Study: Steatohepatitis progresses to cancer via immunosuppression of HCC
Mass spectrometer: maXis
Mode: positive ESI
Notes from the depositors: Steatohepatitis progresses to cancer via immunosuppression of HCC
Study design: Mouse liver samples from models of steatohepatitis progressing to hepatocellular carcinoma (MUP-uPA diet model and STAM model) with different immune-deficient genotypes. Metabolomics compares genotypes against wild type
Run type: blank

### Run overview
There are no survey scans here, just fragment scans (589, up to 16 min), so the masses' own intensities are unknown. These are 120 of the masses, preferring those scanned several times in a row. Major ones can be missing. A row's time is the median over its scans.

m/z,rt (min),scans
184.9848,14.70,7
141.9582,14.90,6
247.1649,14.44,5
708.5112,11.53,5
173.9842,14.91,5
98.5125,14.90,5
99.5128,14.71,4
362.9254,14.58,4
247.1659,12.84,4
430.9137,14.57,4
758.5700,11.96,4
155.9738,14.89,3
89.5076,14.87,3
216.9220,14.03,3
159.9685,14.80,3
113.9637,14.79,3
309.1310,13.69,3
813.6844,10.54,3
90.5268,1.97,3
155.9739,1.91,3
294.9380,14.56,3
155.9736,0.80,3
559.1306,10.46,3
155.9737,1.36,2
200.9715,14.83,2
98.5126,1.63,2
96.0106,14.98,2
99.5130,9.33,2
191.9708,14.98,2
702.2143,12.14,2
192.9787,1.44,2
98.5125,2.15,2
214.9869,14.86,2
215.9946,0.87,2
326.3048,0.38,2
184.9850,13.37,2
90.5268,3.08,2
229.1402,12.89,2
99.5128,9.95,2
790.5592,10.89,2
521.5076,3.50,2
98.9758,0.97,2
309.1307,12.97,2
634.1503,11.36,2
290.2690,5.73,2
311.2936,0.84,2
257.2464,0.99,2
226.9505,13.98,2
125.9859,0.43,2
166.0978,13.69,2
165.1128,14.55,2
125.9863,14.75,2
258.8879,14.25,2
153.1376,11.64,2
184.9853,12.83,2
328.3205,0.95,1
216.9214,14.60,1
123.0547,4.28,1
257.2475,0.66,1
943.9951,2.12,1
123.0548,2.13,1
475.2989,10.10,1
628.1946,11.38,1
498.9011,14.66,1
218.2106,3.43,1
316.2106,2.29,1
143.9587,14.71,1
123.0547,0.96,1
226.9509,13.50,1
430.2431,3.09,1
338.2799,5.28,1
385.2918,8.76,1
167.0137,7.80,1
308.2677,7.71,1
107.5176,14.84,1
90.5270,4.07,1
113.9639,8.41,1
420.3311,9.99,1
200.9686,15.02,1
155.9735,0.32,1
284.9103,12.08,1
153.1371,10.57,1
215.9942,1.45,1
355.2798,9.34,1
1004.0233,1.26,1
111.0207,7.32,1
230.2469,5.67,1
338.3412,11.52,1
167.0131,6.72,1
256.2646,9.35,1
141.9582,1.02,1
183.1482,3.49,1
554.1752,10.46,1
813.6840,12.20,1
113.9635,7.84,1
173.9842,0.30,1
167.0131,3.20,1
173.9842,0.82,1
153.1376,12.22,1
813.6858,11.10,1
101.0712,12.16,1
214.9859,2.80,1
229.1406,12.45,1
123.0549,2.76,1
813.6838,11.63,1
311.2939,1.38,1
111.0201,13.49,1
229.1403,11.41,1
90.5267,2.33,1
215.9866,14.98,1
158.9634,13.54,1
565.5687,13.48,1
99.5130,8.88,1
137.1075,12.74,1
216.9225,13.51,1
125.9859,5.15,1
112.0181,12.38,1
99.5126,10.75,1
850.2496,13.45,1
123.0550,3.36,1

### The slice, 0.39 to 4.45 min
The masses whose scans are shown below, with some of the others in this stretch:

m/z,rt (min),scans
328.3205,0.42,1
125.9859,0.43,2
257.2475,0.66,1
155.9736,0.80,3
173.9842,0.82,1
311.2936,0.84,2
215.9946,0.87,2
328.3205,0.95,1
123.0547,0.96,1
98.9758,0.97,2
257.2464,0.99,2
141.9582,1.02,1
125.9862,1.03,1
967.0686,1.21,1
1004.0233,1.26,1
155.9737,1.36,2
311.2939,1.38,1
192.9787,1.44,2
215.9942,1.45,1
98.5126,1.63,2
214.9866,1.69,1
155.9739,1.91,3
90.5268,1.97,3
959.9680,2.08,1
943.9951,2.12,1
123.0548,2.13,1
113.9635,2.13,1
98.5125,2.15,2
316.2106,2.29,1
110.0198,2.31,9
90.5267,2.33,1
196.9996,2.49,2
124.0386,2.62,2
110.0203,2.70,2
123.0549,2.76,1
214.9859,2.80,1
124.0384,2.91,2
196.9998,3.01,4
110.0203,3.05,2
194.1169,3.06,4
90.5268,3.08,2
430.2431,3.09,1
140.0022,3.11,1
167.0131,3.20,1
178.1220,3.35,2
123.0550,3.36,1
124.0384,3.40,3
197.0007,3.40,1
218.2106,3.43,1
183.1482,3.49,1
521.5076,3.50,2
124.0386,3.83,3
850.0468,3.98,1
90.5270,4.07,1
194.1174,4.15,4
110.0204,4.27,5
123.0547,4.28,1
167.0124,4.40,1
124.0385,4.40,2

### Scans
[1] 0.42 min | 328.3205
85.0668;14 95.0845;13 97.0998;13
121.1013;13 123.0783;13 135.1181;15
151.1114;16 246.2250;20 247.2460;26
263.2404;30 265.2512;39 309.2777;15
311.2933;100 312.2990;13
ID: Probably FA 18:1 ethyl ester, C20H38O2, as [M+NH4]+. Confidence 0.89.
Assigned peaks:
- 311.2933 = C20H39O2+
- 265.2512 = C18H33O+
- 151.1114 = C10H15O+
- 135.1181 = C10H15+
- 121.1013 = C9H13+
- 97.0998 = C7H13+
- 95.0845 = C7H11+

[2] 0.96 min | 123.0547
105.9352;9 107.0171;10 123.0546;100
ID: Composition C6H7N2O+; not identified further. A better scan would help confirm this.

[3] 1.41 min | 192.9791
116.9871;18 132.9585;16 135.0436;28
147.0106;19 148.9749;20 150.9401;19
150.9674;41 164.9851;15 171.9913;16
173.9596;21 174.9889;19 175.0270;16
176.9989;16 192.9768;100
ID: Mass differences fit CO to 164.9851, C2H2O to 150.9674, C2H4O2 to 132.9585.

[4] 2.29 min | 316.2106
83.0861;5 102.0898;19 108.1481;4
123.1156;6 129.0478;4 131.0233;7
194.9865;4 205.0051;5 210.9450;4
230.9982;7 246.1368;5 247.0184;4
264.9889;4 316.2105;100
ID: Composition C16H30NO5+; not identified further. A better scan would help confirm this.

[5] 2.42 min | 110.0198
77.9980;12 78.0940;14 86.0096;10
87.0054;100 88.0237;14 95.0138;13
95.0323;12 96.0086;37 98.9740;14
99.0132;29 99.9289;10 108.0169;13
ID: Reads as inorganic or metal-containing ion. Confidence 0.81.

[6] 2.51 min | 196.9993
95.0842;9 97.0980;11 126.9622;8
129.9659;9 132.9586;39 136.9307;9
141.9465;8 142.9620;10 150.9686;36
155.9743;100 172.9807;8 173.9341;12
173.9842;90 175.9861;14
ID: Reads as inorganic or metal-containing ion. Confidence 0.80.

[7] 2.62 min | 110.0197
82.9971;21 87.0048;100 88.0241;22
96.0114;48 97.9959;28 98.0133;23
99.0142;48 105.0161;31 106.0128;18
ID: Reads as inorganic or metal-containing ion. A better scan would help confirm this. Confidence 0.80.

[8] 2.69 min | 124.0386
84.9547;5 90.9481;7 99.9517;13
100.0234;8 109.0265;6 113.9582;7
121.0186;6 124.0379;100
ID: Best ion formula, uncertain: C6H6NO2+. A better scan would help confirm this.

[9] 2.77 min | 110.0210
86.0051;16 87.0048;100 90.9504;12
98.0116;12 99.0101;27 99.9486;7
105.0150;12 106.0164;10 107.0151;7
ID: Reads as inorganic or metal-containing ion. A better scan would help confirm this. Confidence 0.90.

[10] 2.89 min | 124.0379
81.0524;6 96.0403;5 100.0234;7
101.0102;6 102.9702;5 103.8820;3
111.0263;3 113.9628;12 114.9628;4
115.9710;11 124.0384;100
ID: Composition C6H6NO2+; not identified further. A better scan would help confirm this.

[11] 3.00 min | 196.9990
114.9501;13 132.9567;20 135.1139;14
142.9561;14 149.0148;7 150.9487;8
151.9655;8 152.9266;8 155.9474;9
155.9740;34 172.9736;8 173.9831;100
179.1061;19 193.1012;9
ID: Reads as inorganic or metal-containing ion. A better scan would help confirm this. Confidence 0.78.

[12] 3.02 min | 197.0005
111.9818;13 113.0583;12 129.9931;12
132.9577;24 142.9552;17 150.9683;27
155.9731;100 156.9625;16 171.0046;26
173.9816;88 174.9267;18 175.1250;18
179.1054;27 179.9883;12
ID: Reads as inorganic or metal-containing ion. Confidence 0.80.

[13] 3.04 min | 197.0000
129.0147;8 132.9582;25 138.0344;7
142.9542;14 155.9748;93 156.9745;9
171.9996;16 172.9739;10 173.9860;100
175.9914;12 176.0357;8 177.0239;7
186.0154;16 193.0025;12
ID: Reads as inorganic or metal-containing ion. Confidence 0.80.

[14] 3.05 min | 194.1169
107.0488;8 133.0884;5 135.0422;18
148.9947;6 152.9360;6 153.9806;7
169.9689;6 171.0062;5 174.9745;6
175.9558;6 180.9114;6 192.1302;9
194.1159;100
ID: Best ion formula, uncertain: C11H16NO2+. A better scan would help confirm this.

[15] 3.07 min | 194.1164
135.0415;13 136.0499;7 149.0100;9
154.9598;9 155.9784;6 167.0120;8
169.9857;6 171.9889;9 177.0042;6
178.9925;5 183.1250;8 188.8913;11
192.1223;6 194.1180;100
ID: Best ion formula, uncertain: C11H16NO2+. A better scan would help confirm this.

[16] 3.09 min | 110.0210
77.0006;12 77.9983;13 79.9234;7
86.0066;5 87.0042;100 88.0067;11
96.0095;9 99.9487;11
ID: Reads as inorganic or metal-containing ion. A better scan would help confirm this. Confidence 0.90.

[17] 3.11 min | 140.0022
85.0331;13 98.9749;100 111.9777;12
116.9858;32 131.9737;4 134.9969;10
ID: Best ion formula, uncertain: C2H6NO4S+. Confidence 0.78.
Assigned peaks:
- 98.9749 = H3O4S+

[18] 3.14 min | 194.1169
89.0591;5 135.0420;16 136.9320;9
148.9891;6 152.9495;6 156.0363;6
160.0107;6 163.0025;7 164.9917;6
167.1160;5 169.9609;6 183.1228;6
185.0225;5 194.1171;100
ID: Composition C11H16NO2+; not identified further. A better scan would help confirm this.

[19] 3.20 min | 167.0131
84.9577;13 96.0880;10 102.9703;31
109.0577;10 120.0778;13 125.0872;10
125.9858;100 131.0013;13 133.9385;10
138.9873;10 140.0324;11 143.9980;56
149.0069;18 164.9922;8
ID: Reads as inorganic or metal-containing ion. A better scan would help confirm this. Confidence 0.66.

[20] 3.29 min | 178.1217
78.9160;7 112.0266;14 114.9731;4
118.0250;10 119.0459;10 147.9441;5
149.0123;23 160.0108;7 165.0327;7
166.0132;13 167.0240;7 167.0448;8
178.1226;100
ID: Best ion formula, uncertain: C11H16NO+. A better scan would help confirm this.

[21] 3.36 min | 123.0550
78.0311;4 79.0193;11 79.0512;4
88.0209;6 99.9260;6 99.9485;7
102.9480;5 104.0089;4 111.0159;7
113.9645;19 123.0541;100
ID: Best ion formula, uncertain: C6H7N2O+.

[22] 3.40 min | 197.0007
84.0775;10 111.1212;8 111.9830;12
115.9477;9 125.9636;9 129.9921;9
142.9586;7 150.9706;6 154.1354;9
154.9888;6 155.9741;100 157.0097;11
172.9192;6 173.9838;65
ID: Reads as inorganic or metal-containing ion. Confidence 0.80.

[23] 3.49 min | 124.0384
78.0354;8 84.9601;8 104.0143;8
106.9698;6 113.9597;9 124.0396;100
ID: Composition C6H6NO2+; not identified further. A better scan would help confirm this.

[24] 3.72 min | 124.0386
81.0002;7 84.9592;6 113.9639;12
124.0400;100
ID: Best ion formula, uncertain: C6H6NO2+. A better scan would help confirm this.

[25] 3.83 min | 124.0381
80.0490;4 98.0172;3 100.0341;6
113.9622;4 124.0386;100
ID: Composition C6H6NO2+; not identified further. A better scan would help confirm this.

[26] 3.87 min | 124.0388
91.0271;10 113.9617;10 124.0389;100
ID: Composition C6H6NO2+; not identified further. A better scan would help confirm this.

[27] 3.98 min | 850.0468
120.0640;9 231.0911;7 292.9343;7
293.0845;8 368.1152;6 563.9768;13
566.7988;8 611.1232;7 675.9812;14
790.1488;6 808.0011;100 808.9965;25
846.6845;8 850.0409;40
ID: Mass differences fit C3H6 to 808.0011.

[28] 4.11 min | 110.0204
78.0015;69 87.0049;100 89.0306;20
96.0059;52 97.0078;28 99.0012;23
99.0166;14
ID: Reads as inorganic or metal-containing ion. A better scan would help confirm this. Confidence 0.80.

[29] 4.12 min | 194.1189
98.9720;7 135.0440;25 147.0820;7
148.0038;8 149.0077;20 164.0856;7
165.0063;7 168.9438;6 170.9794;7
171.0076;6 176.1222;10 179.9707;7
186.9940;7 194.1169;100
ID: Best ion formula, uncertain: C11H16NO2+. A better scan would help confirm this.

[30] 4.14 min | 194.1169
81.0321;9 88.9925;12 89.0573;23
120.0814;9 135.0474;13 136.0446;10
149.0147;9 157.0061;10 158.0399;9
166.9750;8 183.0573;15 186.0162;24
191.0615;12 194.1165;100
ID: Best ion formula, uncertain: C11H16NO2+. A better scan would help confirm this. Some main peaks are unassigned, so the spectrum may be mixed.

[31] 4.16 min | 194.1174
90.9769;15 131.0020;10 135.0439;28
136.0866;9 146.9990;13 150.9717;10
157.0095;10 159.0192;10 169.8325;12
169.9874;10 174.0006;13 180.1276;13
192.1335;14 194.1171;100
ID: Best ion formula, uncertain: C11H16NO2+.

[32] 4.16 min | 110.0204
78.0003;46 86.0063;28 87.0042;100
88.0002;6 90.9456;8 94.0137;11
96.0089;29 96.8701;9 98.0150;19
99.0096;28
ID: Reads as inorganic or metal-containing ion. Confidence 0.81.

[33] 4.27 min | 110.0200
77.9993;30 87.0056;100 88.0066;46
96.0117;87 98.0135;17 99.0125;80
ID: Reads as inorganic or metal-containing ion. Confidence 0.81.

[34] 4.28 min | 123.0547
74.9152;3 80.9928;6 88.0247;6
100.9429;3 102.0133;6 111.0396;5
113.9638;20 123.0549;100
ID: Best ion formula, uncertain: C6H7N2O+. A better scan would help confirm this.

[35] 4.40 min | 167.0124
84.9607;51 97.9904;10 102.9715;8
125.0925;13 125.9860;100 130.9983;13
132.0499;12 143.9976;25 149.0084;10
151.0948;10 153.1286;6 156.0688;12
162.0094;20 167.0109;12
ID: Reads as calcium adduct ion (CaC5H7N2O2+). Confidence 0.87.

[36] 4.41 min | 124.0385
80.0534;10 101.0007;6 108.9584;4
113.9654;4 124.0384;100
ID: Composition C6H6NO2+; not identified further. A better scan would help confirm this.

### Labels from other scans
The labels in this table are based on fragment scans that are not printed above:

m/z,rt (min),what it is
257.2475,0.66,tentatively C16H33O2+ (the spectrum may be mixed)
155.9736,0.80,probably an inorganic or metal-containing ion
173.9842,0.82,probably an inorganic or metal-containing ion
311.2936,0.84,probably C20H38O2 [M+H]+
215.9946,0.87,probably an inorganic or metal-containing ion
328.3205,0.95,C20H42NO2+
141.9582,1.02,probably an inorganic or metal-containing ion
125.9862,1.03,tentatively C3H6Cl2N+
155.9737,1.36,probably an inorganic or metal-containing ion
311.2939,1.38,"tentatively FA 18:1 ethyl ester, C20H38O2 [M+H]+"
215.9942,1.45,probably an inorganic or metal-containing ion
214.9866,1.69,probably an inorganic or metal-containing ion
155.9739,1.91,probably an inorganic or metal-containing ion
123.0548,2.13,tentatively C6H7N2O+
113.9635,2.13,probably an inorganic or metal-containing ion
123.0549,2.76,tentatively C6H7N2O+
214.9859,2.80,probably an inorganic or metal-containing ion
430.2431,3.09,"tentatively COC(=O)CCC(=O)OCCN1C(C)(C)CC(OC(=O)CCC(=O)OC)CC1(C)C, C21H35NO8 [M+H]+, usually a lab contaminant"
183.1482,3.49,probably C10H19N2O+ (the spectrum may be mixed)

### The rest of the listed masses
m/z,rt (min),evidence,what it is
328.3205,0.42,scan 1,"likely FA 18:1 ethyl ester, C20H38O2 [M+NH4]+"
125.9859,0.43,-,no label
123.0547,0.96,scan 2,probably C6H7N2O+
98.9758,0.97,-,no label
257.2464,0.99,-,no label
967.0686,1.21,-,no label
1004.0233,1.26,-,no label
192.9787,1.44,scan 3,no label
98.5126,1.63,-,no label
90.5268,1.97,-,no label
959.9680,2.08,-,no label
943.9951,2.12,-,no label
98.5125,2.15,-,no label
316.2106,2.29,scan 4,probably C16H30NO5+
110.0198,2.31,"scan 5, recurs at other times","probably an inorganic or metal-containing ion (perhaps background, or a peak's tail)"
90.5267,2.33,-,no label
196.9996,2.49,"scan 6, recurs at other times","probably an inorganic or metal-containing ion (perhaps background, or a peak's tail)"
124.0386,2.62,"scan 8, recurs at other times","tentatively C6H6NO2+ (perhaps background, or a peak's tail)"
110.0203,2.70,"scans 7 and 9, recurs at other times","probably an inorganic or metal-containing ion (perhaps background, or a peak's tail)"
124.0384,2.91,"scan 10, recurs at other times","probably C6H6NO2+ (perhaps background, or a peak's tail)"
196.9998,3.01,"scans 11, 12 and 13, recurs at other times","probably an inorganic or metal-containing ion (perhaps background, or a peak's tail)"
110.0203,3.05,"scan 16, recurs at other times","probably an inorganic or metal-containing ion (perhaps background, or a peak's tail)"
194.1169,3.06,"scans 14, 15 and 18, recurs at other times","tentatively C11H16NO2+ (perhaps background, or a peak's tail)"
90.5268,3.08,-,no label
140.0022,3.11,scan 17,tentatively C2H6NO4S+
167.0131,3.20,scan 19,probably an inorganic or metal-containing ion
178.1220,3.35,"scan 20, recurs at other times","tentatively C11H16NO+ (perhaps background, or a peak's tail)"
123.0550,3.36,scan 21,tentatively C6H7N2O+
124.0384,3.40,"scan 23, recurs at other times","probably C6H6NO2+ (perhaps background, or a peak's tail)"
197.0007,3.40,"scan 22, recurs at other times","probably an inorganic or metal-containing ion (perhaps background, or a peak's tail)"
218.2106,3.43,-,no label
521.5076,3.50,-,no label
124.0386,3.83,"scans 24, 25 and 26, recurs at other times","tentatively C6H6NO2+ (perhaps background, or a peak's tail)"
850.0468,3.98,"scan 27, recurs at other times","no label (perhaps background, or a peak's tail)"
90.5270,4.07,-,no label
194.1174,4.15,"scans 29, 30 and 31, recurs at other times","tentatively C11H16NO2+ (perhaps background, or a peak's tail)"
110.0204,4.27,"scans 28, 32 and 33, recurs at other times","probably an inorganic or metal-containing ion (perhaps background, or a peak's tail)"
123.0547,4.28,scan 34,tentatively C6H7N2O+
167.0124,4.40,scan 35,probably a calcium adduct ion
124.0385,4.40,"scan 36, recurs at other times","probably C6H6NO2+ (perhaps background, or a peak's tail)"